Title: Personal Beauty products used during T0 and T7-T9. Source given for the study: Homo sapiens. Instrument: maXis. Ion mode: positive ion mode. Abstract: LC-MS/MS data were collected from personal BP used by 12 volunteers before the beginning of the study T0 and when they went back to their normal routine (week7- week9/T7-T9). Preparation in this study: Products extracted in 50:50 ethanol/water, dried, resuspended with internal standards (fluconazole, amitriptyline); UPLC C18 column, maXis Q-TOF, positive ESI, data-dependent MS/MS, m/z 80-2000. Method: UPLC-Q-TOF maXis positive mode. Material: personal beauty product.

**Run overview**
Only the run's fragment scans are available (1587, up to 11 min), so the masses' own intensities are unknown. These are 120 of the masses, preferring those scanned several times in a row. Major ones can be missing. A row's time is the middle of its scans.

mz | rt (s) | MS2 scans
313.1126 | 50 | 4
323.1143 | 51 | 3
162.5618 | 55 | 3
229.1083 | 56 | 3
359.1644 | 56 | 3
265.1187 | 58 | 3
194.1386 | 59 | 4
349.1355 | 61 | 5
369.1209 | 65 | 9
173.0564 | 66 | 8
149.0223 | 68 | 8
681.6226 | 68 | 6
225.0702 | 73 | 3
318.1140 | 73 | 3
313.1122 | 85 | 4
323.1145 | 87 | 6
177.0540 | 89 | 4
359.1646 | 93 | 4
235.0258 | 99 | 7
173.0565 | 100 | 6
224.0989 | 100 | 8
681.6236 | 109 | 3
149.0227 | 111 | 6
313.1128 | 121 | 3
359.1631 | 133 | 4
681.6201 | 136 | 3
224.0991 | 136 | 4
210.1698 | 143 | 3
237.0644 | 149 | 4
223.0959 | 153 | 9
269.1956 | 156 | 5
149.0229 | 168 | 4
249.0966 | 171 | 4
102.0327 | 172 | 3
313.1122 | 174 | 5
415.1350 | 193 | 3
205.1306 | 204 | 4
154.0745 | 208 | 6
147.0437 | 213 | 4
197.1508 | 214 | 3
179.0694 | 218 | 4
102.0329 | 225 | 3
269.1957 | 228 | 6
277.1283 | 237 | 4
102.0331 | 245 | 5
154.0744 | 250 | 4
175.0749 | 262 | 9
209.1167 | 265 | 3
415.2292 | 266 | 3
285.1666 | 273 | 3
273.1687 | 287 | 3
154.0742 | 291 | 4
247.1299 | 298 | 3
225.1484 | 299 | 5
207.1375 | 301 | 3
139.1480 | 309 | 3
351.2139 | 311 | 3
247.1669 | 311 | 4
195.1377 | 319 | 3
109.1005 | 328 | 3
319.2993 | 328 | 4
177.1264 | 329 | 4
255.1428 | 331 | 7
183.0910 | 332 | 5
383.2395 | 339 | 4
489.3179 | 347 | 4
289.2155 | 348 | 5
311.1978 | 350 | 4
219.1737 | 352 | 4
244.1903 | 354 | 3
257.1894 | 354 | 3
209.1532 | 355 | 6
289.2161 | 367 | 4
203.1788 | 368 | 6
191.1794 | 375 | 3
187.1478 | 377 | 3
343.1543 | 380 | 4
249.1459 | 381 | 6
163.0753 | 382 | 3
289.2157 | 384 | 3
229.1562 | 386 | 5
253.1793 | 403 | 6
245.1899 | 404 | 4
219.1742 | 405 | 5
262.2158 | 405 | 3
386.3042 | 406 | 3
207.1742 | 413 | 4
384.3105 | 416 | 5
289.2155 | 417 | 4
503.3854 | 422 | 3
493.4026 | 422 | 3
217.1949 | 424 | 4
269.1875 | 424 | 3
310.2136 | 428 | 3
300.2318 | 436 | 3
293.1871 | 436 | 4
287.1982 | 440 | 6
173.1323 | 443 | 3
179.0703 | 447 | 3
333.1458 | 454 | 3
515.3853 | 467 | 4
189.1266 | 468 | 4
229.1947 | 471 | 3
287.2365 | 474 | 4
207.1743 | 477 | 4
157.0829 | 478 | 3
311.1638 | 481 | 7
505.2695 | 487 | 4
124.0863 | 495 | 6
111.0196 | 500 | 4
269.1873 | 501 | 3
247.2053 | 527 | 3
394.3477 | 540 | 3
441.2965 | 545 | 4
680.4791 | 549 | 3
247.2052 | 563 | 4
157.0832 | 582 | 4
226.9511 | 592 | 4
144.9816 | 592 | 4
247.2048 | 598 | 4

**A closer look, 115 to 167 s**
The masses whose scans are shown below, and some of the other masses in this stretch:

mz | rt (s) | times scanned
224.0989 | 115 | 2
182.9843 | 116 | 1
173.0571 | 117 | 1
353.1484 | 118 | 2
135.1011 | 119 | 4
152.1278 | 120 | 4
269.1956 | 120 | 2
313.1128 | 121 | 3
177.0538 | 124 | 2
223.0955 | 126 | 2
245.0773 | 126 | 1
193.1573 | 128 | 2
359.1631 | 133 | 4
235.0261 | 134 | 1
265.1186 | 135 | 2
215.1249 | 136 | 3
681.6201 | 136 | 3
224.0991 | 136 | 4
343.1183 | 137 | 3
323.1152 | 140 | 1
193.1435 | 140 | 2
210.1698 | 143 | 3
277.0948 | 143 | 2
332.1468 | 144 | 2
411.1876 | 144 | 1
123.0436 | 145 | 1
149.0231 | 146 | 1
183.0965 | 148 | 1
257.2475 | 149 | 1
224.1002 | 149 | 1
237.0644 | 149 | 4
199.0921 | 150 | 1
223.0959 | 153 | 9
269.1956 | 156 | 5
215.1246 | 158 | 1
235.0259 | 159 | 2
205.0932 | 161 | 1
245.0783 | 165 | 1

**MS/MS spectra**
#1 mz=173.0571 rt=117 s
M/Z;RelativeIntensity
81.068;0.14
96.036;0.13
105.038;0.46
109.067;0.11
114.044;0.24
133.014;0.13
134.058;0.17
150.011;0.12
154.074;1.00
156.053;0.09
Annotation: Tentative composition C6H14KO3+. Another ion of the same compound would help confirm this. Some main peaks are unassigned, so the spectrum may be mixed.

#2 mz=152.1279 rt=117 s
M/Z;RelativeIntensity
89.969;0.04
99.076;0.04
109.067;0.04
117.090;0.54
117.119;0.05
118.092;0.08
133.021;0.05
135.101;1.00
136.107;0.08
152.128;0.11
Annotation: Likely formula C6H14O3 ([M+NH4]+, ion C6H18NO3+). Estimated probability 0.79.
Candidates for C6H14O3 [M+NH4]+, with the chance of each: 1,1'-oxydi-2-propanol, CC(O)COCC(C)O, p=0.17 | poly(propylene glycol) macromolecule, CC(O)COC(C)CO, p=0.12 | 3-(3-hydroxypropoxy)propan-1-ol, OCCCOCCCO, p=0.07 | none of these, p=0.64
Annotated peaks: 117.090 = C6H13O2+ (H2O + NH3 lost) | 135.101 = C6H15O3+ (NH3 lost) | 152.128 = C6H18NO3+ precursor

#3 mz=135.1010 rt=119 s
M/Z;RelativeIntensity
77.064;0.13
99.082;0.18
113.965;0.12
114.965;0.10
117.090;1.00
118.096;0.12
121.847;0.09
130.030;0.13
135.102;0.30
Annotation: Tentative composition C6H15O3+. A better scan would help confirm this. Estimated probability 0.90.
Annotated peaks: 117.090 = C6H13O2+ (H2O lost) | 135.102 = C6H15O3+ precursor

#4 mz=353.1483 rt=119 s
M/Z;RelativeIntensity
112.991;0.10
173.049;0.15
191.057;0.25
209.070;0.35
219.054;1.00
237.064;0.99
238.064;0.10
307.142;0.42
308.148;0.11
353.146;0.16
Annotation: Neutral losses: CH2O2 to 307.142. Tentative formulas, best first: C12H25N4O6S+, score 0.16. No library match.

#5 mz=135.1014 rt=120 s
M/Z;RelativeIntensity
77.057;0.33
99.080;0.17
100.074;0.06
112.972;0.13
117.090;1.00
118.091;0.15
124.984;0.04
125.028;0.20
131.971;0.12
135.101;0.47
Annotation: The ion is C6H15O3+. A better scan would help confirm this. Estimated probability 0.90.
Annotated peaks: 99.080 = C6H11O+ (2 H2O lost) | 117.090 = C6H13O2+ (H2O lost) | 135.101 = C6H15O3+ precursor

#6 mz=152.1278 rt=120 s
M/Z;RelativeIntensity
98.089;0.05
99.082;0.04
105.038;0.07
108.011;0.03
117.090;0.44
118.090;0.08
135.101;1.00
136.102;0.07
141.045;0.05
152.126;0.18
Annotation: Likely formula C6H14O3 ([M+NH4]+, ion C6H18NO3+). Estimated probability 0.79.
Candidates for C6H14O3 [M+NH4]+, with the chance of each: 1,1'-oxydi-2-propanol, CC(O)COCC(C)O, p=0.17 | poly(propylene glycol) macromolecule, CC(O)COC(C)CO, p=0.12 | 3-(3-hydroxypropoxy)propan-1-ol, OCCCOCCCO, p=0.07 | none of these, p=0.64
Annotated peaks: 117.090 = C6H13O2+ (H2O + NH3 lost) | 135.101 = C6H15O3+ (NH3 lost)

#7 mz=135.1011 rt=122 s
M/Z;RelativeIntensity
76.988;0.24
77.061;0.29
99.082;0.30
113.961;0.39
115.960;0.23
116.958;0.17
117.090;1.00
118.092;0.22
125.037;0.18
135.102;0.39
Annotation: Tentative composition C6H15O3+. A better scan would help confirm this. Estimated probability 0.76.
Annotated peaks: 77.061 = C3H9O2+ (C3H6O lost) | 99.082 = C6H11O+ (2 H2O lost) | 117.090 = C6H13O2+ (H2O lost) | 135.102 = C6H15O3+ precursor

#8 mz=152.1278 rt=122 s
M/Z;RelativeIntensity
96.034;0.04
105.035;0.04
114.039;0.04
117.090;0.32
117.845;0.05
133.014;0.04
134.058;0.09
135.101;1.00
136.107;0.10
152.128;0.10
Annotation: Likely formula C6H14O3 ([M+NH4]+, ion C6H18NO3+). A better scan would help confirm this. Estimated probability 0.92.
Candidates for C6H14O3 [M+NH4]+, with the chance of each: 1,1'-oxydi-2-propanol, CC(O)COCC(C)O, p=0.12 | 2-(2-Ethoxyethoxy)ethanol, CCOCCOCCO, p=0.09 | none of these, p=0.79
Annotated peaks: 117.090 = C6H13O2+ (H2O + NH3 lost) | 135.101 = C6H15O3+ (NH3 lost) | 152.128 = C6H18NO3+ precursor

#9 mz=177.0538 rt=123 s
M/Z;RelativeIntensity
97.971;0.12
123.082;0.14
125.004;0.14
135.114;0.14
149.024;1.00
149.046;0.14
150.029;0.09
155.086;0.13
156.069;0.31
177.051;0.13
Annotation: Tentative composition C10H9O3+. May be an in-source fragment.

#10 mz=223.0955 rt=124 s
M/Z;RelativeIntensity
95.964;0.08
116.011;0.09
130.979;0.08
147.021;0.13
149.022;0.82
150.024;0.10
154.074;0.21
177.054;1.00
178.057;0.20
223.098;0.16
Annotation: Tentative composition C12H15O4+. Estimated probability 0.85.
Candidates for C12H14O4 [M+H]+, with the chance of each: Diethyl phthalate, CCOC(=O)c1ccccc1C(=O)OCC, p=0.32 | none of these, p=0.68
Annotated peaks: 149.022 = C8H5O3+ (C4H10O lost) | 177.054 = C10H9O3+ (C2H6O lost) | 223.098 = C12H15O4+ precursor

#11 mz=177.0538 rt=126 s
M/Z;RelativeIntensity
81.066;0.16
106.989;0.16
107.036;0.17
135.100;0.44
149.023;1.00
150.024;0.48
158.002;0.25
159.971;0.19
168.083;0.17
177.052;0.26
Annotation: Tentative composition C10H9O3+. May be an in-source fragment. Some main peaks are unassigned, so the spectrum may be mixed.

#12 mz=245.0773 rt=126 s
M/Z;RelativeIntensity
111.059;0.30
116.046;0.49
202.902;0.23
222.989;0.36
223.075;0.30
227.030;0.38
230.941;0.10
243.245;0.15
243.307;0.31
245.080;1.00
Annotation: Tentative composition C12H14NaO4+. Another ion of the same compound would help confirm this. Some main peaks are unassigned, so the spectrum may be mixed.

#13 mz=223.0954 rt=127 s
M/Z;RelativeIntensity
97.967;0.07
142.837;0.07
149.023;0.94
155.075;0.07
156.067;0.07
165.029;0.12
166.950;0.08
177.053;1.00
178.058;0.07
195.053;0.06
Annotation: Tentative composition C12H15O4+. A better scan would help confirm this. Estimated probability 0.83.
Candidates for C12H14O4 [M+H]+, with the chance of each: Diethyl phthalate, CCOC(=O)c1ccccc1C(=O)OCC, p=0.23 | none of these, p=0.77
Annotated peaks: 149.023 = C8H5O3+ (C4H10O lost) | 177.053 = C10H9O3+ (C2H6O lost)

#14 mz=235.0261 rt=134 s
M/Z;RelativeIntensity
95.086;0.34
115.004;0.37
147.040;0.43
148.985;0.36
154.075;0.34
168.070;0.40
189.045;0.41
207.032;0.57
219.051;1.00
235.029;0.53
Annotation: Neutral losses: CO to 207.032. Small ions: 95.086 C7H11+. No formula scored well. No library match.

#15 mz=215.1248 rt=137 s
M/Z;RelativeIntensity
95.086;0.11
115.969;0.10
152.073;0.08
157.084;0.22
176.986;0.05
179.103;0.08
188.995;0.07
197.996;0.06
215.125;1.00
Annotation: Neutral losses: 2 H2O to 179.103. No formula scored well. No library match.

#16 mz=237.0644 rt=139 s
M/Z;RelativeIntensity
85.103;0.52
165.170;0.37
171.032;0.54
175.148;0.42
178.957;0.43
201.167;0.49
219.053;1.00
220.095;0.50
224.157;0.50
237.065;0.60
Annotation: Neutral losses: H2O to 219.053. No formula scored well. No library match.

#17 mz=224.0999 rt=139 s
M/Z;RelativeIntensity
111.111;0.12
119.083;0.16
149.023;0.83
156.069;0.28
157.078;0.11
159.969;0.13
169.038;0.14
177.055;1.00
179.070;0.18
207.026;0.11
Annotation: Tentative composition C12H15O4+. The selected precursor is its M+1 isotope peak. Estimated probability 0.87.

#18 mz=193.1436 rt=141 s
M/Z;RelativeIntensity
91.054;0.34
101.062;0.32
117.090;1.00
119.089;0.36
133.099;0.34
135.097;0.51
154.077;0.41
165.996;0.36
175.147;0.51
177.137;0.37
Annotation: No formula scored well. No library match.

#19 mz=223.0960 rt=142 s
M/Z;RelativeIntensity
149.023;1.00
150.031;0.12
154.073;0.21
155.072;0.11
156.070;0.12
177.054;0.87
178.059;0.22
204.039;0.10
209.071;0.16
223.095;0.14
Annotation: [M+H]+ of C12H14O4; best candidate, uncertain: Diethyl phthalate, CCOC(=O)c1ccccc1C(=O)OCC. Estimated probability 0.56.
Candidates for C12H14O4 [M+H]+, with the chance of each: Diethyl phthalate, CCOC(=O)c1ccccc1C(=O)OCC, p=0.56 | none of these, p=0.44
Annotated peaks: 149.023 = C8H5O3+ (C4H10O lost) | 177.054 = C10H9O3+ (C2H6O lost) | 223.095 = C12H15O4+ precursor

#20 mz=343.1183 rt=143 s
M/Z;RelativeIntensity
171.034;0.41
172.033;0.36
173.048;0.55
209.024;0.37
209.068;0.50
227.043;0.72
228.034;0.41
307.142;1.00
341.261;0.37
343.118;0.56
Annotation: Neutral losses: HCl to 307.142. No formula scored well. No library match.

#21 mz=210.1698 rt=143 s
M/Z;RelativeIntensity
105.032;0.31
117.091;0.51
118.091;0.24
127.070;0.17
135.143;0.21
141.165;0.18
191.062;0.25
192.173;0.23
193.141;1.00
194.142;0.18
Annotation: Small ions: 141.165 C10H21+. No formula scored well. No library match.

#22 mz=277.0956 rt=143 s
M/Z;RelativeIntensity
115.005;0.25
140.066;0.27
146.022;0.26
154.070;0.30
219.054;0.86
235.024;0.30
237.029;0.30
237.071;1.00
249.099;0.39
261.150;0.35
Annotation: Neutral losses: CO to 249.099. No formula scored well. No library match.

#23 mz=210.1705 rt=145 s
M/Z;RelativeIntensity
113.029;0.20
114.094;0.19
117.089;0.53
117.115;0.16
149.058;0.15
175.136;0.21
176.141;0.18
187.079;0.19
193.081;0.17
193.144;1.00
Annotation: Neutral losses: NH3 to 193.144. Small ions: 117.115 C4H13N4+. No formula scored well. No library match.

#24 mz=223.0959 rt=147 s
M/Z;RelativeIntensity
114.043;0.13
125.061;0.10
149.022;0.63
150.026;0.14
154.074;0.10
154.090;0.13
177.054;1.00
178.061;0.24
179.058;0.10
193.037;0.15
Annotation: [M+H]+ of C12H14O4; best candidate, uncertain: Diethyl phthalate, CCOC(=O)c1ccccc1C(=O)OCC. Estimated probability 0.56.
Candidates for C12H14O4 [M+H]+, with the chance of each: Diethyl phthalate, CCOC(=O)c1ccccc1C(=O)OCC, p=0.56 | none of these, p=0.44
Annotated peaks: 149.022 = C8H5O3+ (C4H10O lost) | 177.054 = C10H9O3+ (C2H6O lost)

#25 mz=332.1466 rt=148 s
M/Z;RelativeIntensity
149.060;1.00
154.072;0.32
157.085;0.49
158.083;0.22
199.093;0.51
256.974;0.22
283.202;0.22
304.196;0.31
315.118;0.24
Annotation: Neutral losses: NH3 to 315.118. Tentative formulas, best first: C13H22N3O7+, score 0.25. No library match.

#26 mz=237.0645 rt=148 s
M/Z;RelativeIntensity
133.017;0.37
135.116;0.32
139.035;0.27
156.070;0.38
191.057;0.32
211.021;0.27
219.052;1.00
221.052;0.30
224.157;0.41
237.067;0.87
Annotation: Neutral losses: CH2O2 to 191.057. No formula scored well. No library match.

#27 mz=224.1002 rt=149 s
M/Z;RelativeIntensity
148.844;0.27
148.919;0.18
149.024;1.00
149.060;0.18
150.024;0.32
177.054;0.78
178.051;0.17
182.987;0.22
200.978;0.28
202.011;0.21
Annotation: The ion is C12H15O4+. The selected precursor is its M+1 isotope peak.

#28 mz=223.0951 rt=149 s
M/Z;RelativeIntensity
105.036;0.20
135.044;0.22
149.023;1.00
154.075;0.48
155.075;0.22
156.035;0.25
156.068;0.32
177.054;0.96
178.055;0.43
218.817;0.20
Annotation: Tentative composition C12H15O4+. Some main peaks are unassigned, so the spectrum may be mixed.

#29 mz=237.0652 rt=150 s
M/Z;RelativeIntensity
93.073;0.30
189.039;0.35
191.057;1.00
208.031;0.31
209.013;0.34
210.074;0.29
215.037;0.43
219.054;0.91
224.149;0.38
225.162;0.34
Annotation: Neutral losses: H2O to 219.054. No formula scored well. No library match.

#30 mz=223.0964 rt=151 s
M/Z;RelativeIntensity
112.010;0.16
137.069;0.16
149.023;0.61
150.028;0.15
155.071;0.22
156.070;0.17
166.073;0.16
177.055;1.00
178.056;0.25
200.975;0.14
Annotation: Likely formula C12H14O4 ([M+H]+, ion C12H15O4+).

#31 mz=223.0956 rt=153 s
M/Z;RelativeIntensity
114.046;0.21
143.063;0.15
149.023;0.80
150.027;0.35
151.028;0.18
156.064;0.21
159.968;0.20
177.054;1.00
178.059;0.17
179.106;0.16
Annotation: [M+H]+ of C12H14O4; best candidate, uncertain: Diethyl phthalate, CCOC(=O)c1ccccc1C(=O)OCC.

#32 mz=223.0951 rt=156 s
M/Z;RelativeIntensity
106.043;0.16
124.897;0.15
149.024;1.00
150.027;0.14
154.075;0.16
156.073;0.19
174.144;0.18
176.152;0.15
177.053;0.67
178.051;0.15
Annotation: The ion is C12H15O4+. A better scan would help confirm this.

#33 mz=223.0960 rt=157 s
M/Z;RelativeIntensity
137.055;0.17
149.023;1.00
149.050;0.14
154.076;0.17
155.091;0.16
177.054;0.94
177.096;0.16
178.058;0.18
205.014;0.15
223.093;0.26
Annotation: Likely formula C12H14O4 ([M+H]+, ion C12H15O4+). A better scan would help confirm this. Estimated probability 0.77.
Candidates for C12H14O4 [M+H]+, with the chance of each: Diethyl phthalate, CCOC(=O)c1ccccc1C(=O)OCC, p=0.36 | none of these, p=0.64
Annotated peaks: 149.023 = C8H5O3+ (C4H10O lost) | 177.054 = C10H9O3+ (C2H6O lost)

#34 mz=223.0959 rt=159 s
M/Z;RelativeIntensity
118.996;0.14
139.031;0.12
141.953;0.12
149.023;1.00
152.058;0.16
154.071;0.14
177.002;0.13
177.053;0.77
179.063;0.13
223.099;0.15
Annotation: Likely formula C12H14O4 ([M+H]+, ion C12H15O4+). Estimated probability 0.83.
Candidates for C12H14O4 [M+H]+, with the chance of each: Diethyl phthalate, CCOC(=O)c1ccccc1C(=O)OCC, p=0.44 | Monobutyl phthalate, CCCCOC(=O)c1ccccc1C(=O)O, p=0.03 | none of these, p=0.53
Annotated peaks: 149.023 = C8H5O3+ (C4H10O lost) | 177.053 = C10H9O3+ (C2H6O lost)

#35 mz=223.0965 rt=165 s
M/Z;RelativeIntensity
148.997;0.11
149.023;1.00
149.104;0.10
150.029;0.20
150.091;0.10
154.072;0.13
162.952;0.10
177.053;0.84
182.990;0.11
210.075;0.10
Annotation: [M+H]+ of C12H14O4; best candidate, uncertain: Diethyl phthalate, CCOC(=O)c1ccccc1C(=O)OCC. Some main peaks are unassigned, so the spectrum may be mixed.

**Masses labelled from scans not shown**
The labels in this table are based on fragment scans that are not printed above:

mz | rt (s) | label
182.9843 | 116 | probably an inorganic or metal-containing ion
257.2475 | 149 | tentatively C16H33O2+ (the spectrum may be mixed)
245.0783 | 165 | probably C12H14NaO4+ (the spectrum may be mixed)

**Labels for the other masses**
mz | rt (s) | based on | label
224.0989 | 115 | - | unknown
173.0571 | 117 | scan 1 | tentatively C6H14KO3+ (the spectrum may be mixed)
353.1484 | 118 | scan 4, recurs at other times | unknown (perhaps background, or a peak's tail)
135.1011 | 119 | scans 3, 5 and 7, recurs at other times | tentatively C6H15O3+ (perhaps background, or a peak's tail)
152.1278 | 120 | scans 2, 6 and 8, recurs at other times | probably C6H14O3 [M+NH4]+ (perhaps background, or a peak's tail)
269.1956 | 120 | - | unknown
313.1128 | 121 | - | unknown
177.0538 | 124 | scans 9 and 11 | tentatively C10H9O3+
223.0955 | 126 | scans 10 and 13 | tentatively C12H15O4+
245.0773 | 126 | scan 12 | tentatively C12H14NaO4+ (the spectrum may be mixed)
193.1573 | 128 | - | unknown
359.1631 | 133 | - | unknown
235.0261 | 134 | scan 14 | unknown
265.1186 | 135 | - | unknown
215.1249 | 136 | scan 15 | unknown
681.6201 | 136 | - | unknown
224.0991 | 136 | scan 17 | perhaps an isotope peak of C12H15O4+
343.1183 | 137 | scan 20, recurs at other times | unknown (perhaps background, or a peak's tail)
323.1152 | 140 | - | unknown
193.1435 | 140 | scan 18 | unknown
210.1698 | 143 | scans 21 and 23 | unknown
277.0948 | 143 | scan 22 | unknown
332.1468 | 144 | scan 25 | unknown
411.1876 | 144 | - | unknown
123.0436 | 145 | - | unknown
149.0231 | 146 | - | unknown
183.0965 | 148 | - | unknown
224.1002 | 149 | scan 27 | perhaps an isotope peak of C12H15O4+
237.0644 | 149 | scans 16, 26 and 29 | unknown
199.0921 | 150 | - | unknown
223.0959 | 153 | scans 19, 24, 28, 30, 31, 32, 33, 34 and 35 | tentatively Diethyl phthalate, C12H14O4 [M+H]+, usually a lab contaminant
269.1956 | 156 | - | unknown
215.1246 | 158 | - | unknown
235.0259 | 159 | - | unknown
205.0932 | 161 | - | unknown